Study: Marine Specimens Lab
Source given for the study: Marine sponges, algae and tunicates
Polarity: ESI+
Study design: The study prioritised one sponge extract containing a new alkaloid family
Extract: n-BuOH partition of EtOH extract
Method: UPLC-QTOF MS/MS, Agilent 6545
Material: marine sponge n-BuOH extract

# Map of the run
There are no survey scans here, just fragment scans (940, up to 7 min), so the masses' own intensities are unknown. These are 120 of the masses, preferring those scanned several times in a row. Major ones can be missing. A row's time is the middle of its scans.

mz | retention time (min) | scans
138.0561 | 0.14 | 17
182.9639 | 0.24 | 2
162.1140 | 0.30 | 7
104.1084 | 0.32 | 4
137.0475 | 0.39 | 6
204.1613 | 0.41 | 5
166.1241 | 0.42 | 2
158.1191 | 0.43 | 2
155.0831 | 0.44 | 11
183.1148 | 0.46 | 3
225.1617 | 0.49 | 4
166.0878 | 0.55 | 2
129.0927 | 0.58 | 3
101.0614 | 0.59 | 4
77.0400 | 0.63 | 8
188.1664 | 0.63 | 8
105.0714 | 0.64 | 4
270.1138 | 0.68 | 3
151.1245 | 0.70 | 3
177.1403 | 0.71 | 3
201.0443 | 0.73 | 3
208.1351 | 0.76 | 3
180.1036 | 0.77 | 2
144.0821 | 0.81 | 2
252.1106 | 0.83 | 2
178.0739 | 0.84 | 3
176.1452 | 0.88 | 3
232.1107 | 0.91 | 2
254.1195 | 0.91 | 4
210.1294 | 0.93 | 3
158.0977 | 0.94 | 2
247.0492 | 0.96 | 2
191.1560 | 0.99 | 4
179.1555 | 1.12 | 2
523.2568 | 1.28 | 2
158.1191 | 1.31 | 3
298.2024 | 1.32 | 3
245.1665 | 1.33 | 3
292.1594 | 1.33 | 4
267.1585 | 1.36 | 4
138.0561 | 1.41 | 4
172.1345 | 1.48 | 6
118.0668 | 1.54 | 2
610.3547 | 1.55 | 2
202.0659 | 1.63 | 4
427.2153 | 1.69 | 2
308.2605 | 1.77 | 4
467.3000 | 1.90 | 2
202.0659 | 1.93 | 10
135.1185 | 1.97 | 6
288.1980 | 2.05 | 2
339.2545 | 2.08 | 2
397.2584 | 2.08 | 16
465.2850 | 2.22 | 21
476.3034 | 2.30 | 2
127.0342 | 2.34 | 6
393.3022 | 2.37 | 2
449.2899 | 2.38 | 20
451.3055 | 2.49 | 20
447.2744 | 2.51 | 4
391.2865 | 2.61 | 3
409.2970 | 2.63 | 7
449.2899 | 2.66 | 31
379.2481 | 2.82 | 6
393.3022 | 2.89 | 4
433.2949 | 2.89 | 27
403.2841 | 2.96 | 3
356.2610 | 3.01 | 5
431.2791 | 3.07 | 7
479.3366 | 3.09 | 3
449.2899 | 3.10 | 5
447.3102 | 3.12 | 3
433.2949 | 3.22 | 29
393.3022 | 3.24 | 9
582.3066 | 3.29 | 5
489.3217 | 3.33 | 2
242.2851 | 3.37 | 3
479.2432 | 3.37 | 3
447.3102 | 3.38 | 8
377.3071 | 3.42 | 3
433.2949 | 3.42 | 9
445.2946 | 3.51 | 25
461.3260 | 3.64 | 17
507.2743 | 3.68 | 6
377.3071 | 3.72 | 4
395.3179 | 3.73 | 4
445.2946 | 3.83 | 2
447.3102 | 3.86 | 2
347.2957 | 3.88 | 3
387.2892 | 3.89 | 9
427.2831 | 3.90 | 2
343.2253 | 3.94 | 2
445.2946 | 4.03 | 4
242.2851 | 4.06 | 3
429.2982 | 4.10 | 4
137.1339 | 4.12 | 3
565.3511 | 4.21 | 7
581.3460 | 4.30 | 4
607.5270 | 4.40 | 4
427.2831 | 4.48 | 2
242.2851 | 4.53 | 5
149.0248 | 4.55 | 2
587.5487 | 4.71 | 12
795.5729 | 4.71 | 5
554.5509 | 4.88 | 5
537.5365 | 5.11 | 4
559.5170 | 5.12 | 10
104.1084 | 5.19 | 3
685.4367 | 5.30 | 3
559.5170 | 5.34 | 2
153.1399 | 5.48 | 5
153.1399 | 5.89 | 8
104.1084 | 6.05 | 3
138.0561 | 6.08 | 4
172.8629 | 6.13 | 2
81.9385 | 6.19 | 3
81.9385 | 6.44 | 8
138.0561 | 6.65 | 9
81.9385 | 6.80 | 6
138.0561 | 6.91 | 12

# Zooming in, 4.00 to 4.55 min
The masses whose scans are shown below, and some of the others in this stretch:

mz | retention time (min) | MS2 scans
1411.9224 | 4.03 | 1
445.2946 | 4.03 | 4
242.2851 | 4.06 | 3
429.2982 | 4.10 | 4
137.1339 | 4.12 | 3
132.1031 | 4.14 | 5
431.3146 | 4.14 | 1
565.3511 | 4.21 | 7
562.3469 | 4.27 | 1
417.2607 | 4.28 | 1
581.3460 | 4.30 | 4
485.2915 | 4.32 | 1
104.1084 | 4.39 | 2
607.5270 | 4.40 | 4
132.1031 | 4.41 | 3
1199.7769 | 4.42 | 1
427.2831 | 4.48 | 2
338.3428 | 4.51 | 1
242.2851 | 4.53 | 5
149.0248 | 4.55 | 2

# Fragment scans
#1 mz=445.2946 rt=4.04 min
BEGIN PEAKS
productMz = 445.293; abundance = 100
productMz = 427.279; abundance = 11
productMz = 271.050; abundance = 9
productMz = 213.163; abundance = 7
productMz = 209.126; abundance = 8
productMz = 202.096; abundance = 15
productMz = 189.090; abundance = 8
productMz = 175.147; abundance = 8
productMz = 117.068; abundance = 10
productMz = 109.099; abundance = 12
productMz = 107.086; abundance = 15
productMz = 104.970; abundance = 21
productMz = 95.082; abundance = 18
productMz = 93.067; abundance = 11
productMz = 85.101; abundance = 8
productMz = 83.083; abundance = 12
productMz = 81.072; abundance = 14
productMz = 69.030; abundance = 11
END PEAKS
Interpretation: By mass alone: 107.086 C8H11+, 85.101 C6H13+.

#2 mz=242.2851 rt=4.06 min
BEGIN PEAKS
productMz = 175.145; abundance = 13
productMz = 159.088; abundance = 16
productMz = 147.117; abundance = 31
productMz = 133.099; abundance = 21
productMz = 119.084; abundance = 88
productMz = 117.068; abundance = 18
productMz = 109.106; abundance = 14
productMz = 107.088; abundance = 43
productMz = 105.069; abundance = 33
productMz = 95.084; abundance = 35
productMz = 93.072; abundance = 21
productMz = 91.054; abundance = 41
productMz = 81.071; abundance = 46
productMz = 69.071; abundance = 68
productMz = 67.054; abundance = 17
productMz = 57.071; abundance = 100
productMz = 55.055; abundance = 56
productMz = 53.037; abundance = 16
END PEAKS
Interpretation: Ion formula C16H36N+; adduct and structure open. A better scan would help confirm this. Much of the strong signal is not assigned to this ion.

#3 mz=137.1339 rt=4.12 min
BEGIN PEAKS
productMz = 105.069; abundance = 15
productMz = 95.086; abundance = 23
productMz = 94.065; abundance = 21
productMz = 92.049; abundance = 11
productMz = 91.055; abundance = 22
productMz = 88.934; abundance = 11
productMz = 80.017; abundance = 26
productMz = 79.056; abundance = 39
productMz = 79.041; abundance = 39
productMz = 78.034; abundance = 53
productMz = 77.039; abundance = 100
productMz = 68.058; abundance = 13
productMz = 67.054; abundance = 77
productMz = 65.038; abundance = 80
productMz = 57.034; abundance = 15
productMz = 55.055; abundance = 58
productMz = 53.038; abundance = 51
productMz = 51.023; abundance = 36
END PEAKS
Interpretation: By mass alone: 95.086 C7H11+, 67.054 C5H7+, 55.055 C4H7+, 51.023 C4H3+.

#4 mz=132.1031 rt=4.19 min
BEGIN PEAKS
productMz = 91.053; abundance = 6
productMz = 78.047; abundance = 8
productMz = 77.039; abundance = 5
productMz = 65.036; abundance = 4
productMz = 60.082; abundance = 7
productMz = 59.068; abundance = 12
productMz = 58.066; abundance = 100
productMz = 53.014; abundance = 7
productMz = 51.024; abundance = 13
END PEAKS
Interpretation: By mass alone: 60.082 C3H10N+, 58.066 C3H8N+.

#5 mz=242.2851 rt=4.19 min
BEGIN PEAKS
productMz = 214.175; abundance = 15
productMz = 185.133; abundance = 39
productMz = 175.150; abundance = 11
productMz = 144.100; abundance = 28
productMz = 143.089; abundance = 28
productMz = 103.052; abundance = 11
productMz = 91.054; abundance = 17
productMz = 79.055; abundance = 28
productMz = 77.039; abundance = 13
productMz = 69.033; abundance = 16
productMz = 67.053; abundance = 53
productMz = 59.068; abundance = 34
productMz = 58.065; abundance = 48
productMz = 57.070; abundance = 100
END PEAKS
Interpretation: Ion formula C16H36N+; adduct and structure open. A better scan would help confirm this.

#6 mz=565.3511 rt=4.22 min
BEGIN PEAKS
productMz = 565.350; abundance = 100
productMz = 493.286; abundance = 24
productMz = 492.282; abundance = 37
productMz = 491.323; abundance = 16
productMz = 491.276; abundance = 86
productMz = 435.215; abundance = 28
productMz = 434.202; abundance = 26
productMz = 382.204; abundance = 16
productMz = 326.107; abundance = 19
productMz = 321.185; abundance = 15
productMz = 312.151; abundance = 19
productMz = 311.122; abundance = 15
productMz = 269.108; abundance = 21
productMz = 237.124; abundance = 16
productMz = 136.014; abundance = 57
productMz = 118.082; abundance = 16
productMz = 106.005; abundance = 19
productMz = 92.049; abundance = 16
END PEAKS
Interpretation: Unassigned.

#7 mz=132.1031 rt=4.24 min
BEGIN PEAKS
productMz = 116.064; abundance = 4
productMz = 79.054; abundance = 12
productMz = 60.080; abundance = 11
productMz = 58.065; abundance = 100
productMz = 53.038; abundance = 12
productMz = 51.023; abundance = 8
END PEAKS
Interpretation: By mass alone: 60.080 C3H10N+, 58.065 C3H8N+.

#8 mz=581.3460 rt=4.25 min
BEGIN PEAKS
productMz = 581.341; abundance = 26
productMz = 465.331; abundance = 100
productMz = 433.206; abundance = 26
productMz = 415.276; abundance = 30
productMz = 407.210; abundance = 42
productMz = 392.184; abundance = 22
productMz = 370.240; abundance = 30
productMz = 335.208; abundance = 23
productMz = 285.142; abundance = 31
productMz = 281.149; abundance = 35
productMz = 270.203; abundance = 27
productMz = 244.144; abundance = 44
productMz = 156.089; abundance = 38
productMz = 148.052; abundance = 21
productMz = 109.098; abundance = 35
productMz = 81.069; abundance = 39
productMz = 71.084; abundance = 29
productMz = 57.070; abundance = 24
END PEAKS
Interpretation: By mass alone: 57.070 C4H9+.

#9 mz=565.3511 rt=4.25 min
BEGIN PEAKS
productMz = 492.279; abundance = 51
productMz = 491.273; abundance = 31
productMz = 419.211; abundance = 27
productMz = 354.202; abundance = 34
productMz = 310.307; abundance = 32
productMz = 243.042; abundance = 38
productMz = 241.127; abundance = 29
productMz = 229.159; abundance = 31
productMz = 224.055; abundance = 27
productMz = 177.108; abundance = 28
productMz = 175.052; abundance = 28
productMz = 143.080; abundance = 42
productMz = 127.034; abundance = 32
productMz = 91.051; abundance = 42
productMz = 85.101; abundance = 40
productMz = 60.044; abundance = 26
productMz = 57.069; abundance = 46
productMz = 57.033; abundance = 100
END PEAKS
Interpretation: By mass alone: 85.101 C6H13+, 60.044 C2H6NO+, 57.069 C4H9+, 57.033 C3H5O+.

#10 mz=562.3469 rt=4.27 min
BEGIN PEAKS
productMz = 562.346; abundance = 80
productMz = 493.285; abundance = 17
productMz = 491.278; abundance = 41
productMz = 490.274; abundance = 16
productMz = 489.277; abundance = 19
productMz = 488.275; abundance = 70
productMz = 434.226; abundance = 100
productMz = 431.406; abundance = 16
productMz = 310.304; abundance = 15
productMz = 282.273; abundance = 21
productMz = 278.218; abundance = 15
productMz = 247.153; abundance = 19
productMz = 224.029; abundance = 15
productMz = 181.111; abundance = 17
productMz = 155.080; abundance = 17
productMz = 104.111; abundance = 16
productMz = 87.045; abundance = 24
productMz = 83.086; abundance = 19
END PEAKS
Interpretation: By mass alone: 87.045 C4H7O2+, 83.086 C6H11+.

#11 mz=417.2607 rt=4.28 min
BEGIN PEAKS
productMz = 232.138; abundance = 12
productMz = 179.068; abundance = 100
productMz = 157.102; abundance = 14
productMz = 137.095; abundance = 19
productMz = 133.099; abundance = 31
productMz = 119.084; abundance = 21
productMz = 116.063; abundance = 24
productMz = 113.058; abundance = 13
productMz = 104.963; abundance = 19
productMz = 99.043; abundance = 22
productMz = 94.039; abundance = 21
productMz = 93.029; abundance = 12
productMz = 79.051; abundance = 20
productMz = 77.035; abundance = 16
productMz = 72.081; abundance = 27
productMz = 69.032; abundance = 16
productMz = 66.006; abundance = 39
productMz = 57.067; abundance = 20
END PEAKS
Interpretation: Ion formula probably C25H37O5+. A better scan would help confirm this. Much of the strong signal is not assigned to this ion.

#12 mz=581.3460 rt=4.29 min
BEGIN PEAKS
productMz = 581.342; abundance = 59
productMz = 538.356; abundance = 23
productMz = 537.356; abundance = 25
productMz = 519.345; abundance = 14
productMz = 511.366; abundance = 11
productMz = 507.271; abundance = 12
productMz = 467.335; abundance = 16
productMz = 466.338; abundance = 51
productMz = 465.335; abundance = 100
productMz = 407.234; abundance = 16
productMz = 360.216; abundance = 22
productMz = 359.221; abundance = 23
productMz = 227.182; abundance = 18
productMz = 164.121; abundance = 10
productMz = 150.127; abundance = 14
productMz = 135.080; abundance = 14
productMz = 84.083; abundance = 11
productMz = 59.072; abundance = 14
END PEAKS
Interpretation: Mass differences fit CO2 to 537.356. By mass alone: 150.127 C10H16N+.

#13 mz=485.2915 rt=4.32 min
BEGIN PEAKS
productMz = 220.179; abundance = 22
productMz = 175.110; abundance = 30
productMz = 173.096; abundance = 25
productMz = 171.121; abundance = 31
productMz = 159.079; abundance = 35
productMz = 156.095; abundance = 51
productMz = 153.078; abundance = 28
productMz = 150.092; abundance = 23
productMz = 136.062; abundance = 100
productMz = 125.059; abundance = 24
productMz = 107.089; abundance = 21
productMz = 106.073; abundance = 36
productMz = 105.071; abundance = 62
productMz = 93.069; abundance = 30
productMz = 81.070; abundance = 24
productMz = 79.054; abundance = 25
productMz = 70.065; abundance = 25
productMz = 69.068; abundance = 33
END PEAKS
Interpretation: By mass alone: 105.071 C8H9+, 81.070 C6H9+, 79.054 C6H7+, 70.065 C4H8N+.

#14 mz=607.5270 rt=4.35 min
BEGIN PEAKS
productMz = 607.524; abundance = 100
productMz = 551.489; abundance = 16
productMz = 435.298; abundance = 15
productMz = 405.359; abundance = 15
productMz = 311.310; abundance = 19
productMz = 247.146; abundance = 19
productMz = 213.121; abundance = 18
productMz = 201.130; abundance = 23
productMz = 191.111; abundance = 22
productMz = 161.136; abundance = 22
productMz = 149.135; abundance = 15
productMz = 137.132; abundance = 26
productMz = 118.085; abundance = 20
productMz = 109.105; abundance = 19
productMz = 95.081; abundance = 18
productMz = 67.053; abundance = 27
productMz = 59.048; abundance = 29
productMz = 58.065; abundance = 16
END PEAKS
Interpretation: By mass alone: 118.085 C5H12NO2+, 59.048 C3H7O+, 58.065 C3H8N+.

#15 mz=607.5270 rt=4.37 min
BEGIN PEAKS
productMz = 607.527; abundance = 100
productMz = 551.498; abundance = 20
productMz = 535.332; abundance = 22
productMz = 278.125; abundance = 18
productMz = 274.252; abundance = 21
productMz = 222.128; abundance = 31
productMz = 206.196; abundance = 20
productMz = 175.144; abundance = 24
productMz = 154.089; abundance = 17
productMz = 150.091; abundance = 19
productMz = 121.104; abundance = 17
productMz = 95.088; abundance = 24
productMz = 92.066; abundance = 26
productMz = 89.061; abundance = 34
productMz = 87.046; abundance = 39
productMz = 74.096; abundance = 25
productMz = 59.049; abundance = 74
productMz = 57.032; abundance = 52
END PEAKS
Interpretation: By mass alone: 89.061 C4H9O2+, 74.096 C4H12N+, 59.049 C3H7O+.

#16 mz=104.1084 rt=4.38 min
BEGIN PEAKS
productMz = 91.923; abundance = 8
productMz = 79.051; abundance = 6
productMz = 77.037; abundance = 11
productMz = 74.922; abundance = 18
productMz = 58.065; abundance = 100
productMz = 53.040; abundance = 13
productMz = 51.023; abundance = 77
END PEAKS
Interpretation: By mass alone: 58.065 C3H8N+.

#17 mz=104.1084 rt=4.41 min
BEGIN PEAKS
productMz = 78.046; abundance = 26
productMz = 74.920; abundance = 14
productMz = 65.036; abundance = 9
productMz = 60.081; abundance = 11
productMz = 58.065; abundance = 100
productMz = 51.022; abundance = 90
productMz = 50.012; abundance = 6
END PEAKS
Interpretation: By mass alone: 60.081 C3H10N+.

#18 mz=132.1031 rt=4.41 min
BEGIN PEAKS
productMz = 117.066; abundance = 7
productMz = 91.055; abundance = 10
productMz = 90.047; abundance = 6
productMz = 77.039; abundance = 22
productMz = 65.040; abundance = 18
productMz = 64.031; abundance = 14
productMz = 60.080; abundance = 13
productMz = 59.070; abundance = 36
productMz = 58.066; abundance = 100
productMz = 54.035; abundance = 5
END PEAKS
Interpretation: Ion C6H14NO2+, likely [M+H]+ of C6H13NO2; structure open. (p = 0.85).
Annotated peaks:
  54.035 = C3H4N+
  58.066 = C3H8N+ (C3H6O2 lost)
  60.080 = C3H10N+ (C3H4O2 lost)
  65.040 = C5H5+

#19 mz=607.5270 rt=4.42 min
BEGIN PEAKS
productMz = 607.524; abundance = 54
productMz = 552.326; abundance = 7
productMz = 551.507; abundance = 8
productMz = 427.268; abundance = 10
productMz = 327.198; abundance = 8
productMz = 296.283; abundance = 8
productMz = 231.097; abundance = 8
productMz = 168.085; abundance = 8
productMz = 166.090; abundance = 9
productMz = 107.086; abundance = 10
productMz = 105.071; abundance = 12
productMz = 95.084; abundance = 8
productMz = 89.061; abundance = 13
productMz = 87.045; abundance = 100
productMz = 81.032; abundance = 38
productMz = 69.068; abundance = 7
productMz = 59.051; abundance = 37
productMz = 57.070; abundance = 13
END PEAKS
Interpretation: Ion formula probably C38H71O5+. (p = 0.54).
Annotated peaks:
  57.070 = C4H9+
  87.045 = C4H7O2+
  105.071 = C8H9+
  107.086 = C8H11+
  551.507 = C35H67O4+ (C3H4O lost)
  607.524 = precursor

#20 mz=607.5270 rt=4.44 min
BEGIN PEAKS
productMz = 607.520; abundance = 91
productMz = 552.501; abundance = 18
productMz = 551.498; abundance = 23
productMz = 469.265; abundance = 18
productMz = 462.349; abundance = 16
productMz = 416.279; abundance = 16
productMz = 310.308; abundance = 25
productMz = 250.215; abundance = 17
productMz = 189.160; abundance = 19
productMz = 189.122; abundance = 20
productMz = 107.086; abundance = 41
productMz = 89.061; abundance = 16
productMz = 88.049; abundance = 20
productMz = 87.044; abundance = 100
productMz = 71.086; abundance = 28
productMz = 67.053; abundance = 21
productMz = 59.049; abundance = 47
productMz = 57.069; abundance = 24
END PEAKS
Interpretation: By mass alone: 107.086 C8H11+, 87.044 C4H7O2+, 71.086 C5H11+, 59.049 C3H7O+, 57.069 C4H9+.

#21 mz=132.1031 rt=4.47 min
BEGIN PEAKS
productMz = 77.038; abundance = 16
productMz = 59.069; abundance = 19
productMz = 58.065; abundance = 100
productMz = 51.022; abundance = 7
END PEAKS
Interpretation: Ion C6H14NO2+, likely [M+H]+ of C6H13NO2; structure open. (p = 0.81).
Annotated peaks:
  51.022 = C4H3+
  58.065 = C3H8N+ (C3H6O2 lost)

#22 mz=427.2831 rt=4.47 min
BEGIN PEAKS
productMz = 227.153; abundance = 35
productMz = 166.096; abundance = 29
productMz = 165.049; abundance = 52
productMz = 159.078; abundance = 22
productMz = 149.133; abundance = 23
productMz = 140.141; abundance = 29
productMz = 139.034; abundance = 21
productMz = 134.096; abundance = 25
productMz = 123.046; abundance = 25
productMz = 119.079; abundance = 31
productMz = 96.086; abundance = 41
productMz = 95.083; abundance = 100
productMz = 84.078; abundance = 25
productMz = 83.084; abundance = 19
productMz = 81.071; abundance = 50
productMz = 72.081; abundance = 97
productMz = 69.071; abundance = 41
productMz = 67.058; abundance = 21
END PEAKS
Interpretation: By mass alone: 149.133 C11H17+, 83.084 C6H11+, 72.081 C4H10N+, 69.071 C5H9+.

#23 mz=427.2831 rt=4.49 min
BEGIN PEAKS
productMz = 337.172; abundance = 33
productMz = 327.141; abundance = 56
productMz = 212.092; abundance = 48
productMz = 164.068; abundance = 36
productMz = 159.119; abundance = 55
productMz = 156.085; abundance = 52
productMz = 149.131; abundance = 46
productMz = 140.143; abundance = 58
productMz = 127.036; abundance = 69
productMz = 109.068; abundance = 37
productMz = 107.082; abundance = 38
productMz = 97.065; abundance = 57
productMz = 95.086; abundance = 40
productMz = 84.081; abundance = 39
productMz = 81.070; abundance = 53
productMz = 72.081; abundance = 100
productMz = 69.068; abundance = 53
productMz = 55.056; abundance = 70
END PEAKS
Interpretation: By mass alone: 140.143 C9H18N+, 95.086 C7H11+, 84.081 C5H10N+, 81.070 C6H9+, 72.081 C4H10N+.

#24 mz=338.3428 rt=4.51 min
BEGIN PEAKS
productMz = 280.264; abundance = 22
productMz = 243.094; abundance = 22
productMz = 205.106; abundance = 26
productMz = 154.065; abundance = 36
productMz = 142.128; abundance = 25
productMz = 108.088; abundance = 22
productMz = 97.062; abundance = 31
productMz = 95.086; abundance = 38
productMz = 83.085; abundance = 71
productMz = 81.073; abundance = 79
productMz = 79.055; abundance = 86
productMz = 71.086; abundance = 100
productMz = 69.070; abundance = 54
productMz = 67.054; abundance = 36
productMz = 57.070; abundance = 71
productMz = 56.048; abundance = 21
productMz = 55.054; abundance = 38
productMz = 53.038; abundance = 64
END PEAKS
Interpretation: Ion formula probably C22H44NO+. (p = 0.78).
Annotated peaks:
  53.038 = C4H5+
  55.054 = C4H7+
  56.048 = C3H6N+
  57.070 = C4H9+
  67.054 = C5H7+
  69.070 = C5H9+
  71.086 = C5H11+
  79.055 = C6H7+
  83.085 = C6H11+
  95.086 = C7H11+
  280.264 = C18H34NO+ (C4H10 lost)

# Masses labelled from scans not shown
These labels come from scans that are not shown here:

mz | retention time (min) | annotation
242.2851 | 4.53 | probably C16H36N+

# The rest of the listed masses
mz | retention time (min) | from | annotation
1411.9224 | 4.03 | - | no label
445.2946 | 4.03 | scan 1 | no label
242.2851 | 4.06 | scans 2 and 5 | probably C16H36N+ (the spectrum may be mixed)
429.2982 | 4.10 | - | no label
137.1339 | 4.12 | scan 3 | no label
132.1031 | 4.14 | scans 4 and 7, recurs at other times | no label (perhaps background, or a peak's tail)
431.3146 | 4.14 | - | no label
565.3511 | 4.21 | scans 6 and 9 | no label
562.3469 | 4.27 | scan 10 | no label
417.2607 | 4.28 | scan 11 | tentatively C25H37O5+ (the spectrum may be mixed)
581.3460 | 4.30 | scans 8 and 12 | no label
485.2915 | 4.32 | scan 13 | no label
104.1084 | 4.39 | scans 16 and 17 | no label
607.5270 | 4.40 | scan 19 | tentatively C38H71O5+
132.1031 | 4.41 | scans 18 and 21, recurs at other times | probably C6H13NO2 [M+H]+ (perhaps background, or a peak's tail)
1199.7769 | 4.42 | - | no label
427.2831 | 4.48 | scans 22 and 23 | no label
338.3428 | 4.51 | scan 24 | tentatively C22H44NO+
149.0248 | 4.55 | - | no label